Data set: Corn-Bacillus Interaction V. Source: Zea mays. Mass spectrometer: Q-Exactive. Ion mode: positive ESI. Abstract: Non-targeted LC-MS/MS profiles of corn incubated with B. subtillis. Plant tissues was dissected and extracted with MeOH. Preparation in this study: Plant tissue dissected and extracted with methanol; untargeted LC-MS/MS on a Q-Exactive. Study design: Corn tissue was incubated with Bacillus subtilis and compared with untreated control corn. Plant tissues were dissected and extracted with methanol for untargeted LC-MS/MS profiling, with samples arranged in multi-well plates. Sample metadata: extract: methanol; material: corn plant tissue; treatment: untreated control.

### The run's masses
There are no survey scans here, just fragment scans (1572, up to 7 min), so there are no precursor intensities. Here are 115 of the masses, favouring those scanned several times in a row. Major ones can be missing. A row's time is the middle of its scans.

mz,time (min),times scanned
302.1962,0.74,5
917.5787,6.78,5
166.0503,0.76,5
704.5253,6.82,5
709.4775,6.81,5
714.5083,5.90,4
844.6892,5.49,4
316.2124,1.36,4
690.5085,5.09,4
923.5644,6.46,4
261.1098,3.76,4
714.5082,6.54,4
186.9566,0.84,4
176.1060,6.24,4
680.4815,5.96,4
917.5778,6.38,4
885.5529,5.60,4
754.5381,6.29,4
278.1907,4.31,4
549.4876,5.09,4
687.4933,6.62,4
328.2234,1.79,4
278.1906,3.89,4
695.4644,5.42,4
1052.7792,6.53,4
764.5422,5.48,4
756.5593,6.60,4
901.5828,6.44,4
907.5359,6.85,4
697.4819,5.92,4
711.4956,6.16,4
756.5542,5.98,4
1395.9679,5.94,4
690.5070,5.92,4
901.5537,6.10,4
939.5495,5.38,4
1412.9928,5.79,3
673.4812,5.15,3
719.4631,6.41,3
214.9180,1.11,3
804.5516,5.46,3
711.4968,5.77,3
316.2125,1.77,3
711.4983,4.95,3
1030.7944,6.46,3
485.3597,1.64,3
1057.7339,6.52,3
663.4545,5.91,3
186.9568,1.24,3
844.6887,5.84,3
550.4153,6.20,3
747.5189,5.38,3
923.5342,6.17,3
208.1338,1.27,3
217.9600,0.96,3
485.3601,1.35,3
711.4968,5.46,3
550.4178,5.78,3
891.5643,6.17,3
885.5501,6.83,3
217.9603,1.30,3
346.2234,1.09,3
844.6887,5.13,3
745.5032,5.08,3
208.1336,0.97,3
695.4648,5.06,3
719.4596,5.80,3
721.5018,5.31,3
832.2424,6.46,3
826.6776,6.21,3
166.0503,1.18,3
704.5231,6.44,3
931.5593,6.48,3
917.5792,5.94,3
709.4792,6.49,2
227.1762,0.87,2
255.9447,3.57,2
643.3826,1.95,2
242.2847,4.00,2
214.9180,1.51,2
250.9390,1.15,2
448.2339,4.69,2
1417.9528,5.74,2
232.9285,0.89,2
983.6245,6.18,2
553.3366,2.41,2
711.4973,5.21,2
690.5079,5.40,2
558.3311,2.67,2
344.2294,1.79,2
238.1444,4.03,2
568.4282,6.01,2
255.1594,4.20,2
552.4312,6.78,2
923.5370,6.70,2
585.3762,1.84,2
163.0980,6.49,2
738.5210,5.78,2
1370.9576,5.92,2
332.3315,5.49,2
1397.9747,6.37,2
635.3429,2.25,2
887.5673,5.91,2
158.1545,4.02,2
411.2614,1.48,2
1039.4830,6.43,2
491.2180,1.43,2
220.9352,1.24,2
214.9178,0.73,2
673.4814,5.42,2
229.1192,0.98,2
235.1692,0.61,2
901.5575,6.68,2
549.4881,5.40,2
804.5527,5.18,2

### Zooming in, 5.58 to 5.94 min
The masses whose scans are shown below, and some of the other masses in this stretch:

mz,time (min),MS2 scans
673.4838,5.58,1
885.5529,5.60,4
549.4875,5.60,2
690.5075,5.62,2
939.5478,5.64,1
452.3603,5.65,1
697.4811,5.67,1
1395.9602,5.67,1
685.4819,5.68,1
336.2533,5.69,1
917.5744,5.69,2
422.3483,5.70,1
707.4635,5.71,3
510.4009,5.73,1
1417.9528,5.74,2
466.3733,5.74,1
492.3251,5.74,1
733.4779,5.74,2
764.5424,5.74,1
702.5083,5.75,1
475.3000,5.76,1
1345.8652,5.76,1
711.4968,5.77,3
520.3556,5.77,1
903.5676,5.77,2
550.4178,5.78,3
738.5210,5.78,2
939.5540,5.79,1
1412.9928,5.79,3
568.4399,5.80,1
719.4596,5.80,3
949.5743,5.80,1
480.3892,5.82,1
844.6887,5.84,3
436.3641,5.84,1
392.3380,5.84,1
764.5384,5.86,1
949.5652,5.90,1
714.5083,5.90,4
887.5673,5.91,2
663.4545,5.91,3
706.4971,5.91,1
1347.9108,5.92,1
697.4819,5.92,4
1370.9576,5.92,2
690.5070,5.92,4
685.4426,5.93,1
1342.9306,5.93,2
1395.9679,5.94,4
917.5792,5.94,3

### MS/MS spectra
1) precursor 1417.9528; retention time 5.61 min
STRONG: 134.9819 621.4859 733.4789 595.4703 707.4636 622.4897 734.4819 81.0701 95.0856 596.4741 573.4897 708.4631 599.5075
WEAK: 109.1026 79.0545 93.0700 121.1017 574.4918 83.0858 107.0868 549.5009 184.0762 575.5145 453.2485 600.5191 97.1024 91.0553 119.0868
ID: Ion formula probably C80H139O16P2+. Another ion of the same compound would help confirm this. Much of the strong signal is not assigned to this ion.

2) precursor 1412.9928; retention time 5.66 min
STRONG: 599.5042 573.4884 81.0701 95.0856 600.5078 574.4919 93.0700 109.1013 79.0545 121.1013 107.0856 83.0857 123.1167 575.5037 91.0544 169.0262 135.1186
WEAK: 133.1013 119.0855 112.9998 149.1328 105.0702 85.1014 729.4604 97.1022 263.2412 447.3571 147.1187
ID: Fragments with one fitting formula: 149.1328 C11H17+, 133.1013 C10H13+, 123.1167 C9H15+, 121.1013 C9H13+, 119.0855 C9H11+, 109.1013 C8H13+, 107.0856 C8H11+, 105.0702 C8H9+, 97.1022 C7H13+, 95.0856 C7H11+, 93.0700 C7H9+, 91.0544 C7H7+, 85.1014 C6H13+, 83.0857 C6H11+, 81.0701 C6H9+, 79.0545 C6H7+.

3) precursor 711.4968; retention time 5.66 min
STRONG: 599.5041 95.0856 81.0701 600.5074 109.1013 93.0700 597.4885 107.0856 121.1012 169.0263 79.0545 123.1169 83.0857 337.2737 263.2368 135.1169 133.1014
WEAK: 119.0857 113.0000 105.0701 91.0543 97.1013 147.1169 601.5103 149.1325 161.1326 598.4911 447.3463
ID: Tentatively CCCCCC=CCC=CCCCCCCCC(=O)OCC(COP(=O)(O)OC)OC(=O)CCCCCCCC=CCC=CCCCCC or a related isomer (C40H71O8P, [M+H]+). Estimated probability 0.56. Class: Glycerophospholipids.
Peak assignments: 599.5041 = C39H67O4+; 447.3463 = C28H47O4+; 337.2737 = C21H37O3+; 263.2368 = C18H31O+; 169.0263 = C4H10O5P+; 161.1326 = C12H17+; 149.1325 = C11H17+; 147.1169 = C11H15+; 135.1169 = C10H15+; 133.1014 = C10H13+; 123.1169 = C9H15+; 121.1012 = C9H13+; 119.0857 = C9H11+; 113.0000 = CH6O4P+; 109.1013 = C8H13+; 107.0856 = C8H11+; 105.0701 = C8H9+; 97.1013 = C7H13+; 95.0856 = C7H11+; 93.0700 = C7H9+; 91.0543 = C7H7+; 83.0857 = C6H11+; 81.0701 = C6H9+; 79.0545 = C6H7+

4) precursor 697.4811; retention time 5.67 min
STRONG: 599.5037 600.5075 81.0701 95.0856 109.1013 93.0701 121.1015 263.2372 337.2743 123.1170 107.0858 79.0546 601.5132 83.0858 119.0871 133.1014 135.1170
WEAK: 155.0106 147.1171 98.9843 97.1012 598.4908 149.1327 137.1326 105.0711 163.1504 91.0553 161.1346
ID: A weak lead: PA 36:4, C39H69O8P, [M+H]+. Estimated probability 0.57.
Peak assignments: 599.5037 = C39H67O4+ (loss of H3PO4); 337.2743 = C21H37O3+; 263.2372 = C18H31O+; 155.0106 = C3H8O5P+; 149.1327 = C11H17+; 147.1171 = C11H15+; 137.1326 = C10H17+; 135.1170 = C10H15+; 133.1014 = C10H13+; 123.1170 = C9H15+; 121.1015 = C9H13+; 109.1013 = C8H13+; 107.0858 = C8H11+; 105.0711 = C8H9+; 98.9843 = H4O4P+; 97.1012 = C7H13+; 95.0856 = C7H11+; 93.0701 = C7H9+; 91.0553 = C7H7+; 83.0858 = C6H11+; 81.0701 = C6H9+; 79.0546 = C6H7+

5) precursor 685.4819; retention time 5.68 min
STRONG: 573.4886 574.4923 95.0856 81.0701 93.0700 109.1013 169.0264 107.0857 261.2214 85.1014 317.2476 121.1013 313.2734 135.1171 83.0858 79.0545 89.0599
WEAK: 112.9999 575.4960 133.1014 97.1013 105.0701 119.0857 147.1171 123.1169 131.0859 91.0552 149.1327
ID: Tentatively CCC=CCC=CCC=CCCCCCCCC(=O)OC(COC(=O)CCCCCCCCCCCCCCC)COP(=O)(O)OC or a related isomer (C38H69O8P, [M+H]+). Estimated probability 0.53.
Peak assignments: 573.4886 = C37H65O4+; 317.2476 = C21H33O2+; 313.2734 = C19H37O3+; 261.2214 = C18H29O+; 169.0264 = C4H10O5P+; 149.1327 = C11H17+; 147.1171 = C11H15+; 135.1171 = C10H15+; 133.1014 = C10H13+; 131.0859 = C10H11+; 123.1169 = C9H15+; 121.1013 = C9H13+; 119.0857 = C9H11+; 112.9999 = CH6O4P+; 109.1013 = C8H13+; 107.0857 = C8H11+; 105.0701 = C8H9+; 97.1013 = C7H13+; 95.0856 = C7H11+; 93.0700 = C7H9+; 91.0552 = C7H7+; 85.1014 = C6H13+; 83.0858 = C6H11+; 81.0701 = C6H9+; 79.0545 = C6H7+

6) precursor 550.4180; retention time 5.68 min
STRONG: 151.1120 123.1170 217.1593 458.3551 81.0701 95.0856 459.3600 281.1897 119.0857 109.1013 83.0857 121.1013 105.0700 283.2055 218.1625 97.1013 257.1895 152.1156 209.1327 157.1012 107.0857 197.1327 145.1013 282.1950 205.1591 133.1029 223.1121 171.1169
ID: Fragments with one fitting formula: 171.1169 C13H15+, 157.1012 C12H13+, 145.1013 C11H13+, 123.1170 C9H15+, 121.1013 C9H13+, 119.0857 C9H11+, 109.1013 C8H13+, 107.0857 C8H11+, 105.0700 C8H9+, 97.1013 C7H13+, 95.0856 C7H11+, 83.0857 C6H11+, 81.0701 C6H9+.

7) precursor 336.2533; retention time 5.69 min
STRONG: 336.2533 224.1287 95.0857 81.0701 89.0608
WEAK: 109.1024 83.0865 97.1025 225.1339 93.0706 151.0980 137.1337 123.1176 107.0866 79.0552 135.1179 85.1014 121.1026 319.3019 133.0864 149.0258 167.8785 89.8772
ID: The ion is C20H34NO3+. Estimated probability 0.99.
Peak assignments: 336.2533 = C20H34NO3+ (precursor); 224.1287 = C12H18NO3+; 135.1179 = C10H15+; 123.1176 = C9H15+; 109.1024 = C8H13+; 107.0866 = C8H11+; 95.0857 = C7H11+; 93.0706 = C7H9+; 85.1014 = C6H13+; 83.0865 = C6H11+; 81.0701 = C6H9+; 79.0552 = C6H7+

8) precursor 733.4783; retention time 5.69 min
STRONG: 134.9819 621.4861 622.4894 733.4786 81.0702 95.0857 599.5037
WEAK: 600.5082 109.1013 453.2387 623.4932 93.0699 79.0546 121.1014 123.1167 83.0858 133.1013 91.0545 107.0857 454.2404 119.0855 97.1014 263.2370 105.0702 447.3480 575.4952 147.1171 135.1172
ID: Tentatively CCCCCC=CCC=CCCCCCCCC(=O)OCC(COP(=O)(O)OC)OC(=O)CCCCCCCC=CCC=CCCCCC or a related isomer (C40H71O8P, [M+Na]+). Estimated probability 0.61.
Peak assignments: 733.4786 = C40H71NaO8P+ (precursor); 134.9819 = CH5NaO4P+; 109.1013 = C8H13+; 95.0857 = C7H11+; 93.0699 = C7H9+; 81.0702 = C6H9+; 79.0546 = C6H7+

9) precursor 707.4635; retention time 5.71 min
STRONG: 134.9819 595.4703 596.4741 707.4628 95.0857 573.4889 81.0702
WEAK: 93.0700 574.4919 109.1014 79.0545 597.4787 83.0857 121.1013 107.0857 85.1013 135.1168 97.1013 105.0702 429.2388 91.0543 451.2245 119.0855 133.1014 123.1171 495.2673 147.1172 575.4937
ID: Ion formula probably C38H69NaO8P+. This scan alone may not settle the call. Estimated probability 0.74.
Peak assignments: 707.4628 = C38H69NaO8P+ (precursor); 134.9819 = CH5NaO4P+; 121.1013 = C9H13+; 109.1014 = C8H13+; 107.0857 = C8H11+; 95.0857 = C7H11+; 93.0700 = C7H9+; 85.1013 = C6H13+; 83.0857 = C6H11+; 81.0702 = C6H9+; 79.0545 = C6H7+
Ranked candidates for C38H69O8P [M+Na]+: CCC=CCC=CCC=CCCCCCCCC(=O)OC(COC(=O)CCCCCCCCCCCCCCC)COP(=O)(O)OC (0.11); CCCC=CCC=CCCCCCCCC(=O)OC(COC(=O)CCCCCCCC=CCCCCCCCC)COP(=O)(O)OC (0.04); CCC=CCC=CCC=CCCCCCCCCCC(=O)OC(COC(=O)CCCCCCCCCCCCC)COP(=O)(O)OC (0.04); something else (0.81)

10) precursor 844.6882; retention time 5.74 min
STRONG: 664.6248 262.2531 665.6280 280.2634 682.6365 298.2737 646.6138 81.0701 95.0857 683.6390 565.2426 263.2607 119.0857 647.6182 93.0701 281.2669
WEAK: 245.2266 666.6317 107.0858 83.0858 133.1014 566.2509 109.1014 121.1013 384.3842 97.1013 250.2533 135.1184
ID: A weak lead: HexCer 42:1;O4, C48H93NO10, [M+H]+. Estimated probability 0.61.
Peak assignments: 683.6390 = C46H83O3+; 682.6365 = C42H84NO5+; 665.6280 = C46H81O2+; 664.6248 = C42H82NO4+; 646.6138 = C42H80NO3+; 384.3842 = C24H50NO2+; 298.2737 = C18H36NO2+; 280.2634 = C18H34NO+; 262.2531 = C18H32N+; 250.2533 = C17H32N+; 245.2266 = C18H29+; 133.1014 = C10H13+; 121.1013 = C9H13+; 119.0857 = C9H11+; 109.1014 = C8H13+; 107.0858 = C8H11+; 97.1013 = C7H13+; 95.0857 = C7H11+; 93.0701 = C7H9+; 83.0858 = C6H11+; 81.0701 = C6H9+

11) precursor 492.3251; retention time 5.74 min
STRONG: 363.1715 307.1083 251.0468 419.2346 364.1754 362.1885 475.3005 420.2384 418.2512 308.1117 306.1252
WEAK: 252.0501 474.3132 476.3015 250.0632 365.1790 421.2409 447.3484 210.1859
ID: The ion is C28H47NO4P+. Estimated probability 0.98. Class: Organic phosphoric acids and derivatives.
Peak assignments: 475.3005 = C28H44O4P+ (loss of NH3); 474.3132 = C28H45NO3P+ (loss of H2O); 419.2346 = C24H36O4P+ (loss of C4H11N); 418.2512 = C24H37NO3P+ (loss of C4H10O); 363.1715 = C20H28O4P+; 362.1885 = C20H29NO3P+; 307.1083 = C16H20O4P+; 306.1252 = C16H21NO3P+; 251.0468 = C12H12O4P+; 250.0632 = C12H13NO3P+

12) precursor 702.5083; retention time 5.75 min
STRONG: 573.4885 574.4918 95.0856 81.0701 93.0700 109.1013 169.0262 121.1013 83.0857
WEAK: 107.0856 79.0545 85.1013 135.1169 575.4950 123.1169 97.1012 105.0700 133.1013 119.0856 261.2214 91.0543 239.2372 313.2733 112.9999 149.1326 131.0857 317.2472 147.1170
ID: Ion formula probably C38H73NO8P+. Estimated probability 0.68.
Peak assignments: 573.4885 = C37H65O4+; 313.2733 = C19H37O3+; 261.2214 = C18H29O+; 239.2372 = C16H31O+; 169.0262 = C4H10O5P+; 149.1326 = C11H17+; 135.1169 = C10H15+; 133.1013 = C10H13+; 123.1169 = C9H15+; 121.1013 = C9H13+; 119.0856 = C9H11+; 112.9999 = CH6O4P+; 109.1013 = C8H13+; 107.0856 = C8H11+; 105.0700 = C8H9+; 97.1012 = C7H13+; 95.0856 = C7H11+; 93.0700 = C7H9+; 91.0543 = C7H7+; 85.1013 = C6H13+; 83.0857 = C6H11+; 81.0701 = C6H9+; 79.0545 = C6H7+

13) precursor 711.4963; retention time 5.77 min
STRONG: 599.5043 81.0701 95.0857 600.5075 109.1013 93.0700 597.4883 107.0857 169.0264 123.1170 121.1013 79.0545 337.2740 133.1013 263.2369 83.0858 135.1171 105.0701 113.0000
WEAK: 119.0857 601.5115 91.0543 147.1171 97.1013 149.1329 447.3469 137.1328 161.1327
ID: Tentatively CCCCCC=CCC=CCCCCCCCC(=O)OCC(COP(=O)(O)OC)OC(=O)CCCCCCCC=CCC=CCCCCC or a related isomer (C40H71O8P, [M+H]+). Estimated probability 0.56. Class: Glycerophospholipids.
Peak assignments: 599.5043 = C39H67O4+; 447.3469 = C28H47O4+; 337.2740 = C21H37O3+; 263.2369 = C18H31O+; 169.0264 = C4H10O5P+; 161.1327 = C12H17+; 149.1329 = C11H17+; 147.1171 = C11H15+; 137.1328 = C10H17+; 135.1171 = C10H15+; 133.1013 = C10H13+; 123.1170 = C9H15+; 121.1013 = C9H13+; 119.0857 = C9H11+; 113.0000 = CH6O4P+; 109.1013 = C8H13+; 107.0857 = C8H11+; 105.0701 = C8H9+; 97.1013 = C7H13+; 95.0857 = C7H11+; 93.0700 = C7H9+; 91.0543 = C7H7+; 83.0858 = C6H11+; 81.0701 = C6H9+; 79.0545 = C6H7+

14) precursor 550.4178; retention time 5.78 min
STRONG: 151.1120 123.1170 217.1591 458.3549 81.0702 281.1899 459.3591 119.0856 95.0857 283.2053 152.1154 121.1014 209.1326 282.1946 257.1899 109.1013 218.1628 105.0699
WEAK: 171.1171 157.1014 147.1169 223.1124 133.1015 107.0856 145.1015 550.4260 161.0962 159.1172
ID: Fragments with one fitting formula: 171.1171 C13H15+, 159.1172 C12H15+, 157.1014 C12H13+, 147.1169 C11H15+, 145.1015 C11H13+, 133.1015 C10H13+, 123.1170 C9H15+, 121.1014 C9H13+, 119.0856 C9H11+, 109.1013 C8H13+, 107.0856 C8H11+, 105.0699 C8H9+, 95.0857 C7H11+, 81.0702 C6H9+.

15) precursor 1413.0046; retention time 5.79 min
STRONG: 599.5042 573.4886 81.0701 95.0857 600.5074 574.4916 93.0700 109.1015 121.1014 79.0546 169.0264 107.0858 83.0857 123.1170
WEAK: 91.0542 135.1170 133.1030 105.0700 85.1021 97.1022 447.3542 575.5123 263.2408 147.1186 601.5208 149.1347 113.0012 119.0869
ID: Fragments with one fitting formula: 135.1170 C10H15+, 123.1170 C9H15+, 121.1014 C9H13+, 109.1015 C8H13+, 107.0858 C8H11+, 105.0700 C8H9+, 97.1022 C7H13+, 95.0857 C7H11+, 93.0700 C7H9+, 91.0542 C7H7+, 85.1021 C6H13+, 83.0857 C6H11+, 81.0701 C6H9+, 79.0546 C6H7+.

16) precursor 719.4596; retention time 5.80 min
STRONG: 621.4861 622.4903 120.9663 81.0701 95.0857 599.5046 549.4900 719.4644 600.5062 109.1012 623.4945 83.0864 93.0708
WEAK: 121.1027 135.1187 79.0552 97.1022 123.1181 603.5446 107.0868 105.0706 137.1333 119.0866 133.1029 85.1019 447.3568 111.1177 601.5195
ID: Ion formula probably C39H69NaO8P+. Estimated probability 0.55.
Peak assignments: 719.4644 = C39H69NaO8P+ (precursor); 622.4903 = C39H67NaO4+•; 621.4861 = C39H66NaO4+ (loss of H3PO4); 599.5046 = C37H68NaO4+; 549.4900 = C35H65O4+; 109.1012 = C8H13+; 105.0706 = C8H9+; 97.1022 = C7H13+; 95.0857 = C7H11+; 93.0708 = C7H9+; 83.0864 = C6H11+; 81.0701 = C6H9+; 79.0552 = C6H7+

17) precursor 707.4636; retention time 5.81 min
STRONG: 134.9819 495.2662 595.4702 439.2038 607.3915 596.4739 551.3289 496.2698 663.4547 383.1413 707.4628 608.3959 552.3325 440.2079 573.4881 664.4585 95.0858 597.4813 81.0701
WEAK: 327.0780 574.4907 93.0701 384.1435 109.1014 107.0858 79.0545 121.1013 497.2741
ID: C38H69NaO8P+; most likely C38H69O8P as [M+Na]+. No structure assigned. Estimated probability 0.74.
Peak assignments: 707.4628 = C38H69NaO8P+ (precursor); 134.9819 = CH5NaO4P+; 121.1013 = C9H13+; 109.1014 = C8H13+; 107.0858 = C8H11+; 95.0858 = C7H11+; 93.0701 = C7H9+; 81.0701 = C6H9+; 79.0545 = C6H7+
Ranked candidates for C38H69O8P [M+Na]+: CCC=CCC=CCC=CCCCCCCCC(=O)OC(COC(=O)CCCCCCCCCCCCCCC)COP(=O)(O)OC (0.17); CCCC=CCC=CCCCCCCCC(=O)OC(COC(=O)CCCCCCCC=CCCCCCCCC)COP(=O)(O)OC (0.06); CCC=CCC=CCC=CCCCCCCCCCC(=O)OC(COC(=O)CCCCCCCCCCCCC)COP(=O)(O)OC (0.06); CCCCC=CCC=CCCCCCCCC(=O)OC(COC(=O)CCCCCCCC=CCCCCCCC)COP(=O)(O)OC (0.03); something else (0.68)

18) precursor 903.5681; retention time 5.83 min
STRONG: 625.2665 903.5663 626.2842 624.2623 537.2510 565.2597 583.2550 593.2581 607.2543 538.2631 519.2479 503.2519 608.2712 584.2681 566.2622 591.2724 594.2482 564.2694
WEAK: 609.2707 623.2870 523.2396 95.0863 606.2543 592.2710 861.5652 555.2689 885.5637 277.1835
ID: Ion formula probably C55H75N4O7+. This scan alone may not settle the call. Estimated probability 0.72.
Peak assignments: 903.5663 = C55H75N4O7+ (precursor); 626.2842 = C36H40N3O7+; 625.2665 = C35H37N4O7+; 624.2623 = C35H36N4O7+•; 623.2870 = C36H39N4O6+; 609.2707 = C35H37N4O6+; 607.2543 = C35H35N4O6+; 594.2482 = C36H36NO7+; 593.2581 = C37H37O7+; 592.2710 = C37H38NO6+; 591.2724 = C38H39O6+; 583.2550 = C33H35N4O6+; 565.2597 = C36H37O6+; 564.2694 = C31H38N3O7+; 538.2631 = C37H34N2O2+•; 537.2510 = C32H33N4O4+; 519.2479 = C30H35N2O6+; 95.0863 = C7H11+

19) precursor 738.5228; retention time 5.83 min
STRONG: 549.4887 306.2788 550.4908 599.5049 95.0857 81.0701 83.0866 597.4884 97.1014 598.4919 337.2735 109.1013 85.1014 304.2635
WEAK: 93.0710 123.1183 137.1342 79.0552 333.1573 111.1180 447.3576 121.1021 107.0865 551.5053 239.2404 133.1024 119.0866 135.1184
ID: Fragments with one fitting formula: 109.1013 C8H13+, 97.1014 C7H13+, 95.0857 C7H11+, 93.0710 C7H9+, 85.1014 C6H13+, 83.0866 C6H11+, 81.0701 C6H9+, 79.0552 C6H7+.

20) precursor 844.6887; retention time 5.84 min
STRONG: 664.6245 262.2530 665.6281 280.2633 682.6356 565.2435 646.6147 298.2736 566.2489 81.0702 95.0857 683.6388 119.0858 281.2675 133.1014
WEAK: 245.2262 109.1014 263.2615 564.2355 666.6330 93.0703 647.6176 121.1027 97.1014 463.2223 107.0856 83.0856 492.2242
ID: A weak lead: HexCer 42:1;O4, C48H93NO10, [M+H]+. Estimated probability 0.60.
Peak assignments: 683.6388 = C46H83O3+; 682.6356 = C42H84NO5+; 665.6281 = C46H81O2+; 664.6245 = C42H82NO4+; 646.6147 = C42H80NO3+; 298.2736 = C18H36NO2+; 280.2633 = C18H34NO+; 262.2530 = C18H32N+; 245.2262 = C18H29+; 133.1014 = C10H13+; 119.0858 = C9H11+; 109.1014 = C8H13+; 107.0856 = C8H11+; 97.1014 = C7H13+; 95.0857 = C7H11+; 93.0703 = C7H9+; 83.0856 = C6H11+; 81.0702 = C6H9+

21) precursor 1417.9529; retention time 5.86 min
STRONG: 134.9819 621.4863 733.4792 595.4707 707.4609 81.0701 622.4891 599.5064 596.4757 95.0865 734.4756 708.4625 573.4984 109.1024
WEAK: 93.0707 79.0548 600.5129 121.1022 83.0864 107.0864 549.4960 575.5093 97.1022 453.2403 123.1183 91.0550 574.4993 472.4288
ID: Ion formula probably C80H139O16P2+. Another ion of the same compound would help confirm this. Much of the strong signal is not assigned to this ion.

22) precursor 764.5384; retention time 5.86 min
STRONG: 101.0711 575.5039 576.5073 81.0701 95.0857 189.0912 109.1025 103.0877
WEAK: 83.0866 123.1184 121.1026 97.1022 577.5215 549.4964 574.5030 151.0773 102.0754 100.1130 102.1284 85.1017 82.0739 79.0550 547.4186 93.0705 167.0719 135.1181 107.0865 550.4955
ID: Fragments with one fitting formula: 103.0877 C4H11N2O+, 102.1284 C6H16N+, 101.0711 C4H9N2O+, 100.1130 C6H14N+, 97.1022 C7H13+, 95.0857 C7H11+, 83.0866 C6H11+, 81.0701 C6H9+.

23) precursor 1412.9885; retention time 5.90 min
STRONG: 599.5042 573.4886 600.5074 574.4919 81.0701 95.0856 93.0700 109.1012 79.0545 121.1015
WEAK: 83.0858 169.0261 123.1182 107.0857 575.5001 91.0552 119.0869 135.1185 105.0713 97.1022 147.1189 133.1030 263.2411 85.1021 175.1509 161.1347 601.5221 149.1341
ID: Fragments with one fitting formula: 121.1015 C9H13+, 109.1012 C8H13+, 107.0857 C8H11+, 97.1022 C7H13+, 95.0856 C7H11+, 93.0700 C7H9+, 91.0552 C7H7+, 83.0858 C6H11+, 81.0701 C6H9+, 79.0545 C6H7+.

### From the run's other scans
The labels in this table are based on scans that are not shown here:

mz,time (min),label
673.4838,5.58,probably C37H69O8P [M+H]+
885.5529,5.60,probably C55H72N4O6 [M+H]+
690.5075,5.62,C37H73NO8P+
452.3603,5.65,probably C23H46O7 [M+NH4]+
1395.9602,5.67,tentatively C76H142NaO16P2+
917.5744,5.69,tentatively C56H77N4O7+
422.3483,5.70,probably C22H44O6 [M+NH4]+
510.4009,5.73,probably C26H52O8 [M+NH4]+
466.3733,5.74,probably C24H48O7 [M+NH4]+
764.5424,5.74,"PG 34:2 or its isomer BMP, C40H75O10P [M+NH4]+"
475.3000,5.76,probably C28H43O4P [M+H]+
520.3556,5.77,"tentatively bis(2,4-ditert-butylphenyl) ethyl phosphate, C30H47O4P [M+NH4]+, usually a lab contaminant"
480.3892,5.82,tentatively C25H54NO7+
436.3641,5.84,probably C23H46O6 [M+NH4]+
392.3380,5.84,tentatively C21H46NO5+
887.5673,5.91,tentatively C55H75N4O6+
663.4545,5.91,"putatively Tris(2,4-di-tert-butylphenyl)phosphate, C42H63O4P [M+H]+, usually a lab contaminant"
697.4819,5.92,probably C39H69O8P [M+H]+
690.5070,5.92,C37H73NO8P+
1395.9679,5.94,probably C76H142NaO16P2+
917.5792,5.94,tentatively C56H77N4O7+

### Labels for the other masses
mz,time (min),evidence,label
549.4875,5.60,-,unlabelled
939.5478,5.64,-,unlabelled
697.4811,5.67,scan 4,"tentatively PA 36:4, C39H69O8P [M+H]+"
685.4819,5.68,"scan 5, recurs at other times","tentatively CCC=CCC=CCC=CCCCCCCCC(=O)OC(COC(=O)CCCCCCCCCCCCCCC)COP(=O)(O)OC or an isomer, C38H69O8P [M+H]+ (perhaps background, or a peak's tail)"
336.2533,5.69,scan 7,C20H34NO3+
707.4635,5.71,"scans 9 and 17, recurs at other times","probably C38H69O8P [M+Na]+ (perhaps background, or a peak's tail)"
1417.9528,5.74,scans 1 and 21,tentatively C80H139O16P2+ (the spectrum may be mixed)
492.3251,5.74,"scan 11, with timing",probably [M+NH4]+ of the molecule that gives 475.3000 (C28H43O4P)
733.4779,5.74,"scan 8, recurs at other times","tentatively CCCCCC=CCC=CCCCCCCCC(=O)OCC(COP(=O)(O)OC)OC(=O)CCCCCCCC=CCC=CCCCCC or an isomer, C40H71O8P [M+Na]+ (perhaps background, or a peak's tail)"
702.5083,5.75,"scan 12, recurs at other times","tentatively C38H73NO8P+ (perhaps background, or a peak's tail)"
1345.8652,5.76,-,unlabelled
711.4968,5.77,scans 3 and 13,"tentatively CCCCCC=CCC=CCCCCCCCC(=O)OCC(COP(=O)(O)OC)OC(=O)CCCCCCCC=CCC=CCCCCC or an isomer, C40H71O8P [M+H]+"
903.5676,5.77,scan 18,tentatively C55H75N4O7+
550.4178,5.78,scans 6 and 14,unlabelled
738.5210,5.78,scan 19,unlabelled
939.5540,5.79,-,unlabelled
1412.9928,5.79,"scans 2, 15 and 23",unlabelled
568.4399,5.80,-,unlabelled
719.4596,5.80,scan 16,tentatively C39H69NaO8P+
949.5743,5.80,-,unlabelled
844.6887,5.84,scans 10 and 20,"tentatively HexCer 42:1;O4, C48H93NO10 [M+H]+"
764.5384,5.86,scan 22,unlabelled
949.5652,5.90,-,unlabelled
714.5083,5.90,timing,probably [M+NH4]+ of the molecule that gives 697.4819 (C39H69O8P)
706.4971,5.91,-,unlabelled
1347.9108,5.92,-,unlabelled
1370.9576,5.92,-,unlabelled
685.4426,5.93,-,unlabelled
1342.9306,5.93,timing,"probably [2M+NH4]+ of the molecule that gives 663.4545 (putatively Tris(2,4-di-tert-butylphenyl)phosphate), usually a lab contaminant"

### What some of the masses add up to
- At 5.76 min, 2 masses probably come from one molecule, C28H43O4P: 475.3000 [M+H]+ and 492.3251 [M+NH4]+.
- At 5.91 min, 2 masses probably come from one molecule, putatively Tris(2,4-di-tert-butylphenyl)phosphate (C42H63O4P), usually a lab contaminant: 663.4545 [M+H]+ and 1342.9306 [2M+NH4]+.
- At 5.92 min, 2 masses probably come from one molecule, C39H69O8P: 697.4819 [M+H]+ and 714.5083 [M+NH4]+.